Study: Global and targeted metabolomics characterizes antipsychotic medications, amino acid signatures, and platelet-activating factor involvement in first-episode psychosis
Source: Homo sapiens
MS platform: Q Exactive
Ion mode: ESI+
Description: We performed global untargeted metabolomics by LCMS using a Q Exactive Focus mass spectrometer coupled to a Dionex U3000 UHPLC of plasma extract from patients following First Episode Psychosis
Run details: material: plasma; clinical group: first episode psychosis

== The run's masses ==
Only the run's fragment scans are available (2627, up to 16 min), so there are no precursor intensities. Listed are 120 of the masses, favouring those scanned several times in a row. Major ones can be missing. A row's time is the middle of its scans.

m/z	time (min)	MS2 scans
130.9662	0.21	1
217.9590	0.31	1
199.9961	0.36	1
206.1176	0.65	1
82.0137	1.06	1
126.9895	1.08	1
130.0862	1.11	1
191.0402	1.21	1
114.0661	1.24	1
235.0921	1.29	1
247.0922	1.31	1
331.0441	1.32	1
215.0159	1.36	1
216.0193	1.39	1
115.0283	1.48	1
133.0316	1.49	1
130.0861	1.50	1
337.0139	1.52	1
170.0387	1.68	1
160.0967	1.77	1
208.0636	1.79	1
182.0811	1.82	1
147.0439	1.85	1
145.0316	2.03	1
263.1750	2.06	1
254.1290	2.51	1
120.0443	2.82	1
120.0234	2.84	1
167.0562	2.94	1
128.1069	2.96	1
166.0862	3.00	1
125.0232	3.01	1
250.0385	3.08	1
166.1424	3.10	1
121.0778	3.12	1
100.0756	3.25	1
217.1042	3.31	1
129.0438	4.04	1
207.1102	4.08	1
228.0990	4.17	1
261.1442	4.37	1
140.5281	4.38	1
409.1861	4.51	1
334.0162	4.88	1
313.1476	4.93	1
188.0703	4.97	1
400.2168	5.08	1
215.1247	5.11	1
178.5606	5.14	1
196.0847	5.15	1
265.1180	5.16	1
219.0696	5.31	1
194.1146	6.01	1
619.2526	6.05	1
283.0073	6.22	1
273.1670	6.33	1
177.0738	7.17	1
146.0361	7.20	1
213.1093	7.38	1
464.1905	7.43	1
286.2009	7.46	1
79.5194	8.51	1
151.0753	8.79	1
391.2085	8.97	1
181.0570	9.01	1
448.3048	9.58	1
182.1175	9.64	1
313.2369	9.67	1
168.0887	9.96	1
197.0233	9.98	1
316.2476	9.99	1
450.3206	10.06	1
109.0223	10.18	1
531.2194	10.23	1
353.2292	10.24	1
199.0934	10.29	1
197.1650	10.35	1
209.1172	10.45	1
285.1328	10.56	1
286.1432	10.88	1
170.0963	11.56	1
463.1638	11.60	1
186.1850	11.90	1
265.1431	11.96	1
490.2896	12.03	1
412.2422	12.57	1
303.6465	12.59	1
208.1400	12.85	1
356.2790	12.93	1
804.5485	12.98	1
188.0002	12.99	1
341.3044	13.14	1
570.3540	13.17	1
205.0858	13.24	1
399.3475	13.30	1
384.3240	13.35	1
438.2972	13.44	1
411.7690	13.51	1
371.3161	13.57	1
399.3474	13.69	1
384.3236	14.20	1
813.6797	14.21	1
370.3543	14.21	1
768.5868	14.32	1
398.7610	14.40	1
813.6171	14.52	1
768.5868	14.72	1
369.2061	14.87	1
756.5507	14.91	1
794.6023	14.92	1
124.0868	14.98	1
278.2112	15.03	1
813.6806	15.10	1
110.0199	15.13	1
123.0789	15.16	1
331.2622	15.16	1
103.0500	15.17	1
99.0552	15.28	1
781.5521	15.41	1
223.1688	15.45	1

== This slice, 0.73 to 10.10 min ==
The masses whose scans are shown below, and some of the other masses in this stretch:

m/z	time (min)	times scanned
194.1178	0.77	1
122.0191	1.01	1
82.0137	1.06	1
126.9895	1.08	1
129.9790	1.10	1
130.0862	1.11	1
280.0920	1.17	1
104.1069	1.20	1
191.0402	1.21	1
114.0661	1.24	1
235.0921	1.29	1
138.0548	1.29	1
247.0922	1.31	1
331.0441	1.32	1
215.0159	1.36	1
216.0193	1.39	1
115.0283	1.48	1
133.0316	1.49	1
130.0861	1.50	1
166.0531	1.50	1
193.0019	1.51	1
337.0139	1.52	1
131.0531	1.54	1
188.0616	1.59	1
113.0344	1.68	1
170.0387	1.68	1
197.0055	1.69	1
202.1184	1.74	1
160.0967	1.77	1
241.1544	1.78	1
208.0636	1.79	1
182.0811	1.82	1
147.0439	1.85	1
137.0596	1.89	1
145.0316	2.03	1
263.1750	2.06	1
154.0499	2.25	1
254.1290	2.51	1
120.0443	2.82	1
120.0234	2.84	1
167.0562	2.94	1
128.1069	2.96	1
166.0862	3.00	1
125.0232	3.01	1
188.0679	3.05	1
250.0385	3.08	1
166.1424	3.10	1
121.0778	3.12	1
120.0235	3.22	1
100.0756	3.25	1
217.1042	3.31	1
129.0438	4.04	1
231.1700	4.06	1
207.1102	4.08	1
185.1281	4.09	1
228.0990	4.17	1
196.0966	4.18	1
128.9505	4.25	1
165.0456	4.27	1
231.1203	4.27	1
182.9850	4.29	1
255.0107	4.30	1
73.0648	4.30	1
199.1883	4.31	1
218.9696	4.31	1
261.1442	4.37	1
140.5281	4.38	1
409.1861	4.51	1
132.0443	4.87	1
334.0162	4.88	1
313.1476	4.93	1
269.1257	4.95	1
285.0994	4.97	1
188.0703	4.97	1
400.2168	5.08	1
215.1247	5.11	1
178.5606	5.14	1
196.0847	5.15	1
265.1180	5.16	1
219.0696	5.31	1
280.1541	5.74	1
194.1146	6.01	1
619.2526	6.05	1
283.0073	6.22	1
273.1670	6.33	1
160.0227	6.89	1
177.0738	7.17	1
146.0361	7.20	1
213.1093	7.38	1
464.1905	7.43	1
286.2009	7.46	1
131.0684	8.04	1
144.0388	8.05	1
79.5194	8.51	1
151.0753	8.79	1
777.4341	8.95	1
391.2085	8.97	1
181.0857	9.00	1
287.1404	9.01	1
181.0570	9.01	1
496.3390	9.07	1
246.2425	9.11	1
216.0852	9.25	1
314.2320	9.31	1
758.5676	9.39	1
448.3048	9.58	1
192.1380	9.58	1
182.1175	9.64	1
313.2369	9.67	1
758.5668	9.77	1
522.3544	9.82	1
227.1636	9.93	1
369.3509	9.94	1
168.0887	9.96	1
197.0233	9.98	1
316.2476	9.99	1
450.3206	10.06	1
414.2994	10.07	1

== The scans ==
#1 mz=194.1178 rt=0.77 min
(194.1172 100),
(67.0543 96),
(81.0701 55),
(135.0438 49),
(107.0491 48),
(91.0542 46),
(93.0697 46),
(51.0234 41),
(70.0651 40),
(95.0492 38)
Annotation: Ion formula probably C11H16NO2+.
Peaks: 194.1172 C11H16NO2+ precursor; 135.0438 C8H7O2+; 107.0491 C7H7O+; 95.0492 C6H7O+; 93.0697 C7H9+; 91.0542 C7H7+; 81.0701 C6H9+; 70.0651 C4H8N+; 67.0543 C5H7+; 51.0234 C4H3+

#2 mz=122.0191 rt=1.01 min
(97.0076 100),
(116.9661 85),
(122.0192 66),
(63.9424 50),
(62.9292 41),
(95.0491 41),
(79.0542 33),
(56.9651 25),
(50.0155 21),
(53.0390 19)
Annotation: Probably not a sample metabolite as such: magnesium adduct ion, MgC3H7O2Na+. A better scan would help confirm this.

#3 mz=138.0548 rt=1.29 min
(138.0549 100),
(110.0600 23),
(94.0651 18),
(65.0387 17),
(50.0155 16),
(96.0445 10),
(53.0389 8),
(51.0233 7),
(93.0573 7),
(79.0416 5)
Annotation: Ion formula C7H8NO2+; adduct and structure open. Likely class: Pyridines and derivatives.
Peaks: 138.0549 C7H8NO2+ precursor; 110.0600 C6H8NO+; 96.0445 C5H6NO+; 94.0651 C6H8N+; 93.0573 C6H7N+•; 79.0416 C5H5N+•; 65.0387 C5H5+; 53.0389 C4H5+; 51.0233 C4H3+; 50.0155 C4H2+•

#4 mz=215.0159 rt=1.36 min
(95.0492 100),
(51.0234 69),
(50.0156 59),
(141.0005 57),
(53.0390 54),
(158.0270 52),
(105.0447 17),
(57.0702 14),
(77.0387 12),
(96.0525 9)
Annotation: Level 4: C12H6O2S | [M+H]+.
Peaks: 51.0234 C4H3+; 50.0156 C4H2+•

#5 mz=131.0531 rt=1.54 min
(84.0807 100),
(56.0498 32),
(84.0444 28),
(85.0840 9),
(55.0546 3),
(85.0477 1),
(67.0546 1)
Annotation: Ion formula C5H8NO3+; adduct and structure open. The selected precursor is its M+1 isotope peak.

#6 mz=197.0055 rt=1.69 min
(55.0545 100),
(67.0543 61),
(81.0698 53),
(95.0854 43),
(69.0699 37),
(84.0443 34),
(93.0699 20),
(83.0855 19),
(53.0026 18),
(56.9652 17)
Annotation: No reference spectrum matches. No formula scored well.

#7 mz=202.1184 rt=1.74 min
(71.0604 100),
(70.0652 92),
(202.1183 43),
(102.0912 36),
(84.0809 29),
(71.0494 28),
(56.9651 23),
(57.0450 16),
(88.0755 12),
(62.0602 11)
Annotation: Ion formula C8H16N3O3+; adduct and structure open.
Peaks: 202.1183 C8H16N3O3+ precursor; 102.0912 C5H12NO+; 88.0755 C4H10NO+; 84.0809 C5H10N+; 71.0604 C3H7N2+; 71.0494 C4H7O+; 70.0652 C4H8N+; 62.0602 C2H8NO+; 57.0450 C2H5N2+
Possible structures for C8H15N3O3 [M+H]+ (probability): 2-Oxo-5-(3,3-dimethylguanidine-1-yl)pentanoic acid, CN(C)C(N)=NCCCC(=O)C(=O)O (32%); 5-(3,3'-dimethylguanidino)-2-oxopentanoate, CN=C(NC)NCCCC(=O)C(=O)O (30%); other (38%)

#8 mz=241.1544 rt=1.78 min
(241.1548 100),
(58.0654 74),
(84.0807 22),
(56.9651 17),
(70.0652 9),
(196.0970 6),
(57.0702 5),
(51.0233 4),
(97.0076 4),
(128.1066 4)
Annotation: Ion formula C12H21N2O3+; adduct and structure open. Likely class: Carboxylic acids and derivatives.
Peaks: 241.1548 C12H21N2O3+ precursor; 196.0970 C10H14NO3+; 128.1066 C7H14NO+; 84.0807 C5H10N+; 70.0652 C4H8N+; 58.0654 C3H8N+; 57.0702 C4H9+; 51.0233 C4H3+

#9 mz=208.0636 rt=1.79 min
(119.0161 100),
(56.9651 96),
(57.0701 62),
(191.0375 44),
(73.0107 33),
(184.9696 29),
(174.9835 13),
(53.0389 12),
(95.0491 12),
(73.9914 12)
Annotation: Ion formula C7H14NO4S+; adduct and structure open.
Peaks: 191.0375 C7H11O4S+; 119.0161 C4H7O2S+; 95.0491 C6H7O+; 73.0107 C3H5S+; 57.0701 C4H9+; 53.0389 C4H5+
Possible structures for C7H13NO4S [M+H]+ (probability): Isobuteine, CC(CSCC(N)C(=O)O)C(=O)O (21%); other (79%)

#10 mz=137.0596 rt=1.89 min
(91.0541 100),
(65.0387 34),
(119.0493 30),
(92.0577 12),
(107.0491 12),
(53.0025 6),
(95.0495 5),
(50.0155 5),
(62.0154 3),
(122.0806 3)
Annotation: Ion C8H9O2+, likely [M+H]+ of C8H8O2; structure open.
Peaks: 119.0493 C8H7O+; 107.0491 C7H7O+; 95.0495 C6H7O+; 91.0541 C7H7+; 65.0387 C5H5+; 53.0025 C3HO+
Possible structures for C8H8O2 [M+H]+ (probability): 3,4-Dihydroxystyrene, C=Cc1ccc(O)c(O)c1 (16%); 2-hydroxy-3-methylcyclohepta-2,4,6-trien-1-one, Cc1ccccc(=O)c1O (4%); 2'-Hydroxyacetophenone, CC(=O)c1ccccc1O (3%); Phenylacetic acid, O=C(O)Cc1ccccc1 (3%); other (74%)

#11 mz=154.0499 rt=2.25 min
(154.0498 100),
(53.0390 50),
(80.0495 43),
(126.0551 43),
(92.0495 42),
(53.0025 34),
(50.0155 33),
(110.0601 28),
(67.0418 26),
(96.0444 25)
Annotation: Ion C7H8NO3+, likely [M+H]+ of C7H7NO3; structure open. Likely class: Pyridines and derivatives.
Peaks: 154.0498 C7H8NO3+ precursor; 126.0551 C6H8NO2+; 110.0601 C6H8NO+; 96.0444 C5H6NO+; 92.0495 C6H6N+; 80.0495 C5H6N+; 53.0390 C4H5+; 53.0025 C3HO+; 50.0155 C4H2+•

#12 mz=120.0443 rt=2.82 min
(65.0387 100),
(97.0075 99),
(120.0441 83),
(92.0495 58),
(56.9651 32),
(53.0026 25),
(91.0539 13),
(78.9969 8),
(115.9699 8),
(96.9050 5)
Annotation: Ion formula C7H6NO+; adduct and structure open.
Peaks: 120.0441 C7H6NO+ precursor; 92.0495 C6H6N+; 65.0387 C5H5+; 53.0026 C3HO+
Possible structures for C7H7NO2 [M+H-H2O]+ (probability): 2-Aminobenzoic acid, Nc1ccccc1C(=O)O (9%); salicylamide, NC(=O)c1ccccc1O (5%); other (86%)

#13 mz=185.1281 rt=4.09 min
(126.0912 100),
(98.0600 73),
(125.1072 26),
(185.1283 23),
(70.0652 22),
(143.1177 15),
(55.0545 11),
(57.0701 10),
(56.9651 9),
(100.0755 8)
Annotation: [M+H]+ of C9H16N2O2, probably N-[3-(2-oxopyrrolidin-1-yl)propyl]acetamide, CC(=O)NCCCN1CCCC1=O.
Peaks: 185.1283 C9H17N2O2+ precursor; 143.1177 C7H15N2O+; 126.0912 C7H12NO+ (*CCCN1CCCC1=O); 125.1072 C7H13N2+; 100.0755 C5H10NO+; 98.0600 C5H8NO+; 70.0652 C4H8N+ pyrrolinium (proline/pyrrolidine immonium); 57.0701 C4H9+; 55.0545 C4H7+
Possible structures for C9H16N2O2 [M+H]+ (probability): N-[3-(2-oxopyrrolidin-1-yl)propyl]acetamide, CC(=O)NCCCN1CCCC1=O (76%); other (24%)

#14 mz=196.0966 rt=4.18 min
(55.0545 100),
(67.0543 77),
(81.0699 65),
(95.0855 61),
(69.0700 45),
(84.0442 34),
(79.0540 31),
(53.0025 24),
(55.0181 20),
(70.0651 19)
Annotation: Ion C10H14NO3+, likely [M+H]+ of C10H13NO3; structure open.
Peaks: 95.0855 C7H11+; 84.0442 C4H6NO+; 81.0699 C6H9+; 79.0540 C6H7+; 70.0651 C4H8N+; 69.0700 C5H9+; 67.0543 C5H7+; 55.0545 C4H7+; 55.0181 C3H3O+; 53.0025 C3HO+
Possible structures for C10H13NO3 [M+H]+ (probability): Tyrosine methyl ester, COC(=O)C(N)Cc1ccc(O)cc1 (12%); other (88%)

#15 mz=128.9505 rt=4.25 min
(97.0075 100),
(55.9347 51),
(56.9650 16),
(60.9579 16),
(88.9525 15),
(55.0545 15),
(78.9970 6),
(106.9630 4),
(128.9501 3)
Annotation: Probably not a sample metabolite as such: iron adduct ion, FeC2H3NO2+.

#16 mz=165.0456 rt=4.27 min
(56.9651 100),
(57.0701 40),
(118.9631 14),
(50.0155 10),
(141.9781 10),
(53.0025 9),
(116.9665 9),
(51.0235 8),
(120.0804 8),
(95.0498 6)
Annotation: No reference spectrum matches. No formula scored well. Fragments with one fitting formula: 51.0235 C4H3+.

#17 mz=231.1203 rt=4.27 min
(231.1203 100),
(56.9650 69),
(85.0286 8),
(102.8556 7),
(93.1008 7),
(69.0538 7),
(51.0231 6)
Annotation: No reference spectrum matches. No formula scored well. Fragments with one fitting formula: 51.0231 C4H3+.

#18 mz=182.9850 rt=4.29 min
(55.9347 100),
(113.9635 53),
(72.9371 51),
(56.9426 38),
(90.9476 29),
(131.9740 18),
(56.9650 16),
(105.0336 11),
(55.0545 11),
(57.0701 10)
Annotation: Reads as inorganic or metal-containing ion.

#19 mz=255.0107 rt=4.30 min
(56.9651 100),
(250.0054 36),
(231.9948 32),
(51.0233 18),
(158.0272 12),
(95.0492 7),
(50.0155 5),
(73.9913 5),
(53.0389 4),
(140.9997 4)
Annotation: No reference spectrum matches. No formula scored well. Fragments with one fitting formula: 51.0233 C4H3+.

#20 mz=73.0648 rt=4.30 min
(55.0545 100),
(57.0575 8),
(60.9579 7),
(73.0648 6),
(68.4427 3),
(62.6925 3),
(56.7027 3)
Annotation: Ion C4H9O+, likely [M+H]+ of C4H8O; structure open.
Peaks: 73.0648 C4H9O+ precursor; 55.0545 C4H7+
Possible structures for C4H8O [M+H]+ (probability): Tetrahydrofuran, C1CCOC1 (34%); Butanone, CCC(C)=O (8%); 2-methylpropanal, CC(C)C=O (6%); Cyclobutanol, OC1CCC1 (3%); other (49%)

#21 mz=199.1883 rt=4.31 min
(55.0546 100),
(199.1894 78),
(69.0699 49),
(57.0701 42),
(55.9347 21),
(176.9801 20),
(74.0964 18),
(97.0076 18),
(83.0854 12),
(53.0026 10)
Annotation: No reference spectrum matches. No formula scored well. Fragments with one fitting formula: 74.0964 C4H12N+.

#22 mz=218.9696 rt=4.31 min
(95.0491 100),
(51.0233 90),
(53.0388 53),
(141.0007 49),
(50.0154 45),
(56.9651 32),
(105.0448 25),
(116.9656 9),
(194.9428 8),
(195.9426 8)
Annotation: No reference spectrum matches. Tentative formulas, best first: C8H8ClOS2+, score 0.44; C7H8O2PS2+, score 0.13. Fragments with one fitting formula: 51.0233 C4H3+.

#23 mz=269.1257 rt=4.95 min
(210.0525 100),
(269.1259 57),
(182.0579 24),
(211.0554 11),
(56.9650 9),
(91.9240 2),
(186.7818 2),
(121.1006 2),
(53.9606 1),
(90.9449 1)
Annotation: [M+Na]+ of C14H18N2O2, probably Hypaphorine, C[N+](C)(C)C(Cc1c[nH]c2ccccc12)C(=O)O.
Peaks: 269.1259 C14H18N2NaO2+ precursor; 210.0525 C11H9NNaO2+; 182.0579 C10H9NNaO+
Possible structures (probability): Hypaphorine, C[N+](C)(C)C(Cc1c[nH]c2ccccc12)C(=O)O as [M+Na]+ (80%); 3-(1H-indol-3-yl)-2-(propylamino)propanoic acid, CCCNC(Cc1c[nH]c2ccccc12)C(=O)O as [M+Na]+ (7%); other (13%)

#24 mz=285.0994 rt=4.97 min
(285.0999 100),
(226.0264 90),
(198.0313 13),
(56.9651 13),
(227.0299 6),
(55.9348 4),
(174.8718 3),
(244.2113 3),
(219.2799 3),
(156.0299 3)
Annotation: Comes out with scan 23, and the two masses fit one molecule, C14H18N2O2, as [M+Na]+ there and [M+K]+ here. So this ion is probably C14H18KN2O2+.
Peaks: 285.0999 C14H18KN2O2+ precursor; 226.0264 C11H9KNO2+; 198.0313 C10H9KNO+

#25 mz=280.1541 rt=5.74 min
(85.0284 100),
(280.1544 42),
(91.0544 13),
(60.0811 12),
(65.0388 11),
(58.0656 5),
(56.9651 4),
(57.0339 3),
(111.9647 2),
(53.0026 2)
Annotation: Ion formula C15H22NO4+; adduct and structure open.
Peaks: 280.1544 C15H22NO4+ precursor; 91.0544 C7H7+; 85.0284 C4H5O2+; 65.0388 C5H5+; 60.0811 C3H10N+; 58.0656 C3H8N+

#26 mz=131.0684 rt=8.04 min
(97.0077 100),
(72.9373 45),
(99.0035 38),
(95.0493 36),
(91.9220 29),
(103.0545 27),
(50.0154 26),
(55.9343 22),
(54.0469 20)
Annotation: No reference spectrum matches. No formula scored well.

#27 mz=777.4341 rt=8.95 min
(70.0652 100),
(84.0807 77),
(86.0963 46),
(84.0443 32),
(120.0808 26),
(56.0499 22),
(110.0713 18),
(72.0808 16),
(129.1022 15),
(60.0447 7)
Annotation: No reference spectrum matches. No formula scored well. Fragments with one fitting formula: 129.1022 C6H13N2O+, 120.0808 C8H10N+, 110.0713 C5H8N3+, 86.0963 C5H12N+, 84.0807 C5H10N+, 84.0443 C4H6NO+, 72.0808 C4H10N+, 70.0652 C4H8N+, 60.0447 C2H6NO+, 56.0499 C3H6N+. Commonly read as 120.0808 (phenylalanine immonium), 110.0713 (histidine immonium), 86.0963 (leucine or isoleucine immonium), though other structures fit.

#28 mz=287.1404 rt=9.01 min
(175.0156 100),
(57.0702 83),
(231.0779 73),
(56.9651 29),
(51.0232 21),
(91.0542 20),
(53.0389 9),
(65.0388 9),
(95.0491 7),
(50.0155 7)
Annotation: Ion C14H24O4P+, likely [M+H]+ of C14H23O4P; structure open.
Peaks: 231.0779 C10H16O4P+; 175.0156 C6H8O4P+; 95.0491 C6H7O+; 91.0542 C7H7+; 65.0388 C5H5+; 57.0702 C4H9+; 53.0389 C4H5+; 51.0232 C4H3+
Possible structures for C14H23O4P [M+H]+ (probability): (2,4-ditert-butylphenyl) dihydrogen phosphate, CC(C)(C)c1ccc(OP(=O)(O)O)c(C(C)(C)C)c1 (33%); (3,5-ditert-butylphenyl) dihydrogen phosphate, CC(C)(C)c1cc(OP(=O)(O)O)cc(C(C)(C)C)c1 (5%); other (62%)

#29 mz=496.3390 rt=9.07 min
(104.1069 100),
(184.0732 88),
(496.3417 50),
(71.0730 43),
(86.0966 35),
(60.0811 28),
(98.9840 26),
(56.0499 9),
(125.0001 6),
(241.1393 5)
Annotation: Lipid: LPC 16:0 (C24H50NO7P, [M+H]+). Branching and the place of the chain on the backbone are not determined.
Peaks: 496.3417 C24H51NO7P+ precursor; 184.0732 C5H15NO4P+; 125.0001 C2H6O4P+; 104.1069 C5H14NO+; 98.9840 H4O4P+; 86.0966 C5H12N+; 60.0811 C3H10N+; 56.0499 C3H6N+

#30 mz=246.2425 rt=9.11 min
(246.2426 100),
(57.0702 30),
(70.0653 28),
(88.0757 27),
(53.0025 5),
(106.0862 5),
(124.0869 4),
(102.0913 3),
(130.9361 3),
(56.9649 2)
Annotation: Ion formula C14H32NO2+; adduct and structure open.
Peaks: 246.2426 C14H32NO2+ precursor; 57.0702 C4H9+

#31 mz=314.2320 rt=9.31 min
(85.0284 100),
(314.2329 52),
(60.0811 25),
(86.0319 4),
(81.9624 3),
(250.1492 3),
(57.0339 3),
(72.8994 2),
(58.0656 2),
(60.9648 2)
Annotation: Ion formula C17H32NO4+; adduct and structure open.
Peaks: 314.2329 C17H32NO4+ precursor; 85.0284 C4H5O2+; 60.0811 C3H10N+

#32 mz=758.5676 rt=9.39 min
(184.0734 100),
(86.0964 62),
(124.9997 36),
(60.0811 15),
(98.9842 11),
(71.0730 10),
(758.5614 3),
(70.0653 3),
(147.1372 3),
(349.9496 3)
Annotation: [M+H]+ of PC 34:2, C42H80NO8P (rule-based lipid annotation).
Peaks: 758.5614 C42H81NO8P+ precursor; 184.0734 C5H15NO4P+; 124.9997 C2H6O4P+; 98.9842 H4O4P+; 86.0964 C5H12N+; 60.0811 C3H10N+

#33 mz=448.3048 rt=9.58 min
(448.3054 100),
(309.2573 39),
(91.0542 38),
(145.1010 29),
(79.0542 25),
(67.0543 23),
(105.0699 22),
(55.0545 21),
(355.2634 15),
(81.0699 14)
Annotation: Ion formula C26H42NO5+; adduct and structure open.
Peaks: 448.3054 C26H42NO5+ precursor; 355.2634 C24H35O2+; 309.2573 C23H33+; 145.1010 C11H13+; 105.0699 C8H9+; 91.0542 C7H7+; 81.0699 C6H9+; 79.0542 C6H7+; 67.0543 C5H7+; 55.0545 C4H7+

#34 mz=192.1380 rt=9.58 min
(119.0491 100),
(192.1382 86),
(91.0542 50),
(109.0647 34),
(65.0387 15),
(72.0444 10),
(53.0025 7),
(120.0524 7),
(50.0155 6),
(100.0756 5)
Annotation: [M+H]+, C12H17NO, c1(C)cccc(C(=O)N(CC)CC)c1, DEET [level 2].
Peaks: 192.1382 C12H18NO+ precursor; 119.0491 C8H7O+ (*C(=O)c1cccc(C)c1); 109.0647 C7H9O+; 100.0756 C5H10NO+ (*C(=O)N(CC)CC); 91.0542 C7H7+ (*c1cccc(C)c1); 72.0444 C3H6NO+; 65.0387 C5H5+

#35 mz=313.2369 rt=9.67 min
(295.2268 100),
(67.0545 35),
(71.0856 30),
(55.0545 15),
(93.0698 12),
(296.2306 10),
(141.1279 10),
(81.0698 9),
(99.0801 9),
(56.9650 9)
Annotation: Ion C18H33O4+, likely [M+H]+ of C18H32O4; structure open.
Peaks: 295.2268 C18H31O3+; 141.1279 C9H17O+; 99.0801 C6H11O+; 93.0698 C7H9+; 81.0698 C6H9+; 71.0856 C5H11+; 67.0545 C5H7+; 55.0545 C4H7+
Possible structures for C18H32O4 [M+H]+ (probability): CCCCCC(=O)CCCC(=O)CCCCCCCC(=O)O (in silico) (14%); other (86%)

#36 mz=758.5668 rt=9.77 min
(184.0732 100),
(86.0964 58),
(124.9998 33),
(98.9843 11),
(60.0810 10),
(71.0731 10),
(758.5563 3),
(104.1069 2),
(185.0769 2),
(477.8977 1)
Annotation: [M+H]+ of PC 34:2, C42H80NO8P (rule-based lipid annotation). Sum composition; the individual chains are not resolved.
Peaks: 184.0732 C5H15NO4P+; 124.9998 C2H6O4P+; 98.9843 H4O4P+; 86.0964 C5H12N+; 60.0810 C3H10N+

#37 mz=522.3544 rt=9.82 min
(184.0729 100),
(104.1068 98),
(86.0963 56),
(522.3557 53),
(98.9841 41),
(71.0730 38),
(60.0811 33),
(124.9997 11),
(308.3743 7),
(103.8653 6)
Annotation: [M+H]+ of LPC 18:1, C26H52NO7P (rule-based lipid annotation).
Peaks: 522.3557 C26H53NO7P+ precursor; 184.0729 C5H15NO4P+; 124.9997 C2H6O4P+; 104.1068 C5H14NO+; 98.9841 H4O4P+; 86.0963 C5H12N+; 60.0811 C3H10N+

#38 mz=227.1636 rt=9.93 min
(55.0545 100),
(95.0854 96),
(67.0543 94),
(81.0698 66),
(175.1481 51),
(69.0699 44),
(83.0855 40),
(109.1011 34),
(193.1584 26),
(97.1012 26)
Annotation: Ion formula C13H23O3+; adduct and structure open.
Peaks: 109.1011 C8H13+; 97.1012 C7H13+; 95.0854 C7H11+; 83.0855 C6H11+; 81.0698 C6H9+; 69.0699 C5H9+; 67.0543 C5H7+; 55.0545 C4H7+

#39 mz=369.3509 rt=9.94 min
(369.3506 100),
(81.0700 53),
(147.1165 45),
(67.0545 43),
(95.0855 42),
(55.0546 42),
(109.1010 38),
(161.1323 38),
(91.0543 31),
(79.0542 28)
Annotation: Ion formula C27H45+; adduct and structure open.
Peaks: 369.3506 C27H45+ precursor; 161.1323 C12H17+; 147.1165 C11H15+; 109.1010 C8H13+; 95.0855 C7H11+; 91.0543 C7H7+; 81.0700 C6H9+; 79.0542 C6H7+; 67.0545 C5H7+; 55.0546 C4H7+
Possible structures (probability): Cholestan-3-One, CC(C)CCCC(C)C1CCC2C3CCC4CC(=O)CCC4(C)C3CCC12C as [M+H-H2O]+ (18%); 5-beta-cholestan-3-beta,6-beta-diol, CC(C)CCCC(C)C1CCC2C3CC(O)C4CC(O)CCC4(C)C3CCC12C as [M+H-2H2O]+ (7%); 5beta-cholestane-3alpha,7alpha-diol, CC(C)CCCC(C)C1CCC2C3C(O)CC4CC(O)CCC4(C)C3CCC12C as [M+H-2H2O]+ (6%); 5alpha-Hydroxycholesterol, CC(C)CCCC(C)C1CCC2C3CCC4(O)CC(O)CCC4(C)C3CCC12C as [M+H-2H2O]+ (6%); CC(C)CCCC(C)C1CCC2C3CCC4CC(O)CC(O)C4(C)C3CCC12C as [M+H-2H2O]+ (5%); other (58%)

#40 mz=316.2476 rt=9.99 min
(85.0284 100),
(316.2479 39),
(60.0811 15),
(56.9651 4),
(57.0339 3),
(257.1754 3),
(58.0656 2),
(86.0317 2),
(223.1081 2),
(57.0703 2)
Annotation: [M+H]+ of CAR 10:0, C17H33NO4; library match, given at the level the spectrum supports.
Peaks: 316.2479 C17H34NO4+ precursor; 85.0284 C4H5O2+; 60.0811 C3H10N+; 57.0703 C4H9+; 57.0339 C3H5O+

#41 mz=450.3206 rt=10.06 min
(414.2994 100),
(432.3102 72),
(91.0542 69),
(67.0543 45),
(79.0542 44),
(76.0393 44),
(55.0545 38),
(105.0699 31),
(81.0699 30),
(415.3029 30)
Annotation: [M+H]+ of C26H43NO5. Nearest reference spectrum Glycoursodeoxycholic acid, C12(C)CCC(O)CC1CC(O)C1C2CCC2(C)C(C(C)CCC(=O)NCC(=O)O)CCC12; the fit is partial, so an isomer is as likely. The isomer glycodeoxycholic acid (CC(CCC(=O)NCC(=O)O)C1CCC2C3CCC4CC(O)CCC4(C)C3CC(O)C12C) fits about as well.
Peaks: 432.3102 C26H42NO4+; 414.2994 C26H40NO3+; 105.0699 C8H9+; 91.0542 C7H7+; 81.0699 C6H9+; 79.0542 C6H7+; 76.0393 C2H6NO2+; 67.0543 C5H7+; 55.0545 C4H7+

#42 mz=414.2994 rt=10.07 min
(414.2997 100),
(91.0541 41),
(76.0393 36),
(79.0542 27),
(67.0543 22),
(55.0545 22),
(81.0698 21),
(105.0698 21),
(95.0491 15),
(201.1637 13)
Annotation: Appears at about the same time as scan 41, and the two masses fit one molecule, C26H43NO5, as [M+H]+ there and [M+H-2H2O]+ here. So this ion is probably C26H40NO3+.
Peaks: 414.2997 C26H40NO3+ precursor; 201.1637 C15H21+; 105.0698 C8H9+; 95.0491 C6H7O+; 91.0541 C7H7+; 81.0698 C6H9+; 79.0542 C6H7+; 76.0393 C2H6NO2+; 67.0543 C5H7+; 55.0545 C4H7+

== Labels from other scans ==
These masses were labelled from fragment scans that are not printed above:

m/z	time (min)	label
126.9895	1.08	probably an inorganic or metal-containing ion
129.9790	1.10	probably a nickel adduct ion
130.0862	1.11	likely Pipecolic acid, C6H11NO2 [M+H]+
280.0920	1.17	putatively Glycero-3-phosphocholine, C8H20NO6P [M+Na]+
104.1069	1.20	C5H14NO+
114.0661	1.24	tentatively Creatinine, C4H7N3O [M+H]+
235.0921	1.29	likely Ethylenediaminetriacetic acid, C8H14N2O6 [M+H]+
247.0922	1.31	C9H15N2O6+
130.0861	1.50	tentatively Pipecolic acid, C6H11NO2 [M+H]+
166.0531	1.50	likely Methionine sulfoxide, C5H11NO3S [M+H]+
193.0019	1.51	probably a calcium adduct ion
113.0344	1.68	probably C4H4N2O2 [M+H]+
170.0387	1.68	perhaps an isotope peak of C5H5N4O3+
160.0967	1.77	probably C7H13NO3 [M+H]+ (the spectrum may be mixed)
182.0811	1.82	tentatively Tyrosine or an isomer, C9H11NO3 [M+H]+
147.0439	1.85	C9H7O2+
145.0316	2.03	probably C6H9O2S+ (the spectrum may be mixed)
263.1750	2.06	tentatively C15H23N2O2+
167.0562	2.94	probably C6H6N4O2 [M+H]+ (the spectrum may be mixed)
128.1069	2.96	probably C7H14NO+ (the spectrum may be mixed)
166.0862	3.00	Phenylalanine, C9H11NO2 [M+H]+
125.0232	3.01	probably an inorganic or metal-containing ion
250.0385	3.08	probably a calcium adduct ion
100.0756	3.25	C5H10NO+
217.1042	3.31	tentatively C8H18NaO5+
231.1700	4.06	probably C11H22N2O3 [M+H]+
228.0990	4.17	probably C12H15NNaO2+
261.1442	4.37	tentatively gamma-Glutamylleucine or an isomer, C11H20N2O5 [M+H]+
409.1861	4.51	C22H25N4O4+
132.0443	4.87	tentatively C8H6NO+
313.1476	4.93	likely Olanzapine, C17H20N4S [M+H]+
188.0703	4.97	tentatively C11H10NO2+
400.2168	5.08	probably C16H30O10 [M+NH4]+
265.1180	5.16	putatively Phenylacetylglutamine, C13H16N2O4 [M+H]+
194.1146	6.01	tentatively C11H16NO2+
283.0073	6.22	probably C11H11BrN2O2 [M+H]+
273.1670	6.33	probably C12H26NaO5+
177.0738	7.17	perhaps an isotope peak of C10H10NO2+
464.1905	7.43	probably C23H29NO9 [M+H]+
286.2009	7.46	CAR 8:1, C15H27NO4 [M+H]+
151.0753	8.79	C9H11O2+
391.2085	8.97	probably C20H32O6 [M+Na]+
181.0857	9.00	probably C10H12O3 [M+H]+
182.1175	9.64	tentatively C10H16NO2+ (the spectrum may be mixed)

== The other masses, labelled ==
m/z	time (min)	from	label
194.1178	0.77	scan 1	tentatively C11H16NO2+
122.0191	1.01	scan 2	probably a magnesium adduct ion
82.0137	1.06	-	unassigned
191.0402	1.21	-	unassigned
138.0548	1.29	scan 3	C7H8NO2+
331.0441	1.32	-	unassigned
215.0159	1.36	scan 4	probably C12H6O2S [M+H]+
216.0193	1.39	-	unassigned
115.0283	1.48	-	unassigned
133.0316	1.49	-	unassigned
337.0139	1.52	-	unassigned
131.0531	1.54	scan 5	perhaps an isotope peak of C5H8NO3+
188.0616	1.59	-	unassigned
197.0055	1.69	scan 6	unassigned
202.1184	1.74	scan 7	C8H16N3O3+
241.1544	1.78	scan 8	C12H21N2O3+
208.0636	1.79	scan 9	C7H14NO4S+
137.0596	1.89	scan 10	probably C8H8O2 [M+H]+
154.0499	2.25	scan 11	probably C7H7NO3 [M+H]+
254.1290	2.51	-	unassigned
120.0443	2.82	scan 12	C7H6NO+
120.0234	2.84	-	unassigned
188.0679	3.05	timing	probably [M+Na]+ of the molecule that gives 166.0862 (Phenylalanine)
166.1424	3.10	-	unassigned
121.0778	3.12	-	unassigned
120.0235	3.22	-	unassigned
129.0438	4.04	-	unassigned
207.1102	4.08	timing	probably [M+Na]+ of the molecule that gives 185.1281 (likely N-[3-(2-oxopyrrolidin-1-yl)propyl]acetamide)
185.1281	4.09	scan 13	likely N-[3-(2-oxopyrrolidin-1-yl)propyl]acetamide, C9H16N2O2 [M+H]+
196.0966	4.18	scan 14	probably C10H13NO3 [M+H]+
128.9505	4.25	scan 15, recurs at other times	probably an iron adduct ion (perhaps background, or a peak's tail)
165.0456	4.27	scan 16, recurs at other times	unassigned (perhaps background, or a peak's tail)
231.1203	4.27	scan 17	unassigned
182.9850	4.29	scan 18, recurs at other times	probably an inorganic or metal-containing ion (perhaps background, or a peak's tail)
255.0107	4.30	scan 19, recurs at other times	unassigned (perhaps background, or a peak's tail)
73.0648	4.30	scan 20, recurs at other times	probably C4H8O [M+H]+ (perhaps background, or a peak's tail)
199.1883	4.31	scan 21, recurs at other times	unassigned (perhaps background, or a peak's tail)
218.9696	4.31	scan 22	unassigned
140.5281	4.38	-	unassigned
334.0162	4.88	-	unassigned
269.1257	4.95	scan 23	likely Hypaphorine, C14H18N2O2 [M+Na]+
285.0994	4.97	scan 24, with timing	probably [M+K]+ of the molecule that gives 269.1257 (likely Hypaphorine)
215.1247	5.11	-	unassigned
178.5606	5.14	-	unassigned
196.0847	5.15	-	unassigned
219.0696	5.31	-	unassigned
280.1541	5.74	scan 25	C15H22NO4+
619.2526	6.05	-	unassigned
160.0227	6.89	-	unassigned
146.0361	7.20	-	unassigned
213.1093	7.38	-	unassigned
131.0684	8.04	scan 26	unassigned
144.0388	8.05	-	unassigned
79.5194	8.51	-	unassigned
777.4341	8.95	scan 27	unassigned
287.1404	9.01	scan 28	probably C14H23O4P [M+H]+
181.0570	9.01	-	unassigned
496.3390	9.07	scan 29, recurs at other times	LPC 16:0, C24H50NO7P [M+H]+ (perhaps background, or a peak's tail)
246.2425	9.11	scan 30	C14H32NO2+
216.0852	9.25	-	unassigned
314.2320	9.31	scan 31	C17H32NO4+
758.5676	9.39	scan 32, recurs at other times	PC 34:2, C42H80NO8P [M+H]+ (perhaps background, or a peak's tail)
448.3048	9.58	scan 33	C26H42NO5+
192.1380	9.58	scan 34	putatively DEET, C12H17NO [M+H]+
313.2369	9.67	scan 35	probably C18H32O4 [M+H]+
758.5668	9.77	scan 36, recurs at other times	PC 34:2, C42H80NO8P [M+H]+ (perhaps background, or a peak's tail)
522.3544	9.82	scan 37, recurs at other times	LPC 18:1, C26H52NO7P [M+H]+ (perhaps background, or a peak's tail)
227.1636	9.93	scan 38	C13H23O3+
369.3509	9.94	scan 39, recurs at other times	C27H45+ (perhaps background, or a peak's tail)
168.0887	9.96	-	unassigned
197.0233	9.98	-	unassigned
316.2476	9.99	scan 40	putatively CAR 10:0, C17H33NO4 [M+H]+
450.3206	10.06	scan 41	tentatively Glycoursodeoxycholic acid or an isomer, C26H43NO5 [M+H]+
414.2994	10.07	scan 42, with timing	probably [M+H-2H2O]+ of the molecule that gives 450.3206 (tentatively Glycoursodeoxycholic acid or an isomer)

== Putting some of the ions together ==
- At 3.00 min, 2 masses probably come from one molecule, Phenylalanine (C9H11NO2): 166.0862 [M+H]+ and 188.0679 [M+Na]+.
- At 4.09 min, 2 masses probably come from one molecule, likely N-[3-(2-oxopyrrolidin-1-yl)propyl]acetamide (C9H16N2O2): 185.1281 [M+H]+ and 207.1102 [M+Na]+.
- At 4.95 min, 2 masses probably come from one molecule, likely Hypaphorine (C14H18N2O2): 269.1257 [M+Na]+ and 285.0994 [M+K]+.
- At 10.06 min, 2 masses probably come from one molecule, tentatively Glycoursodeoxycholic acid or an isomer (C26H43NO5): 450.3206 [M+H]+ and 414.2994 [M+H-2H2O]+.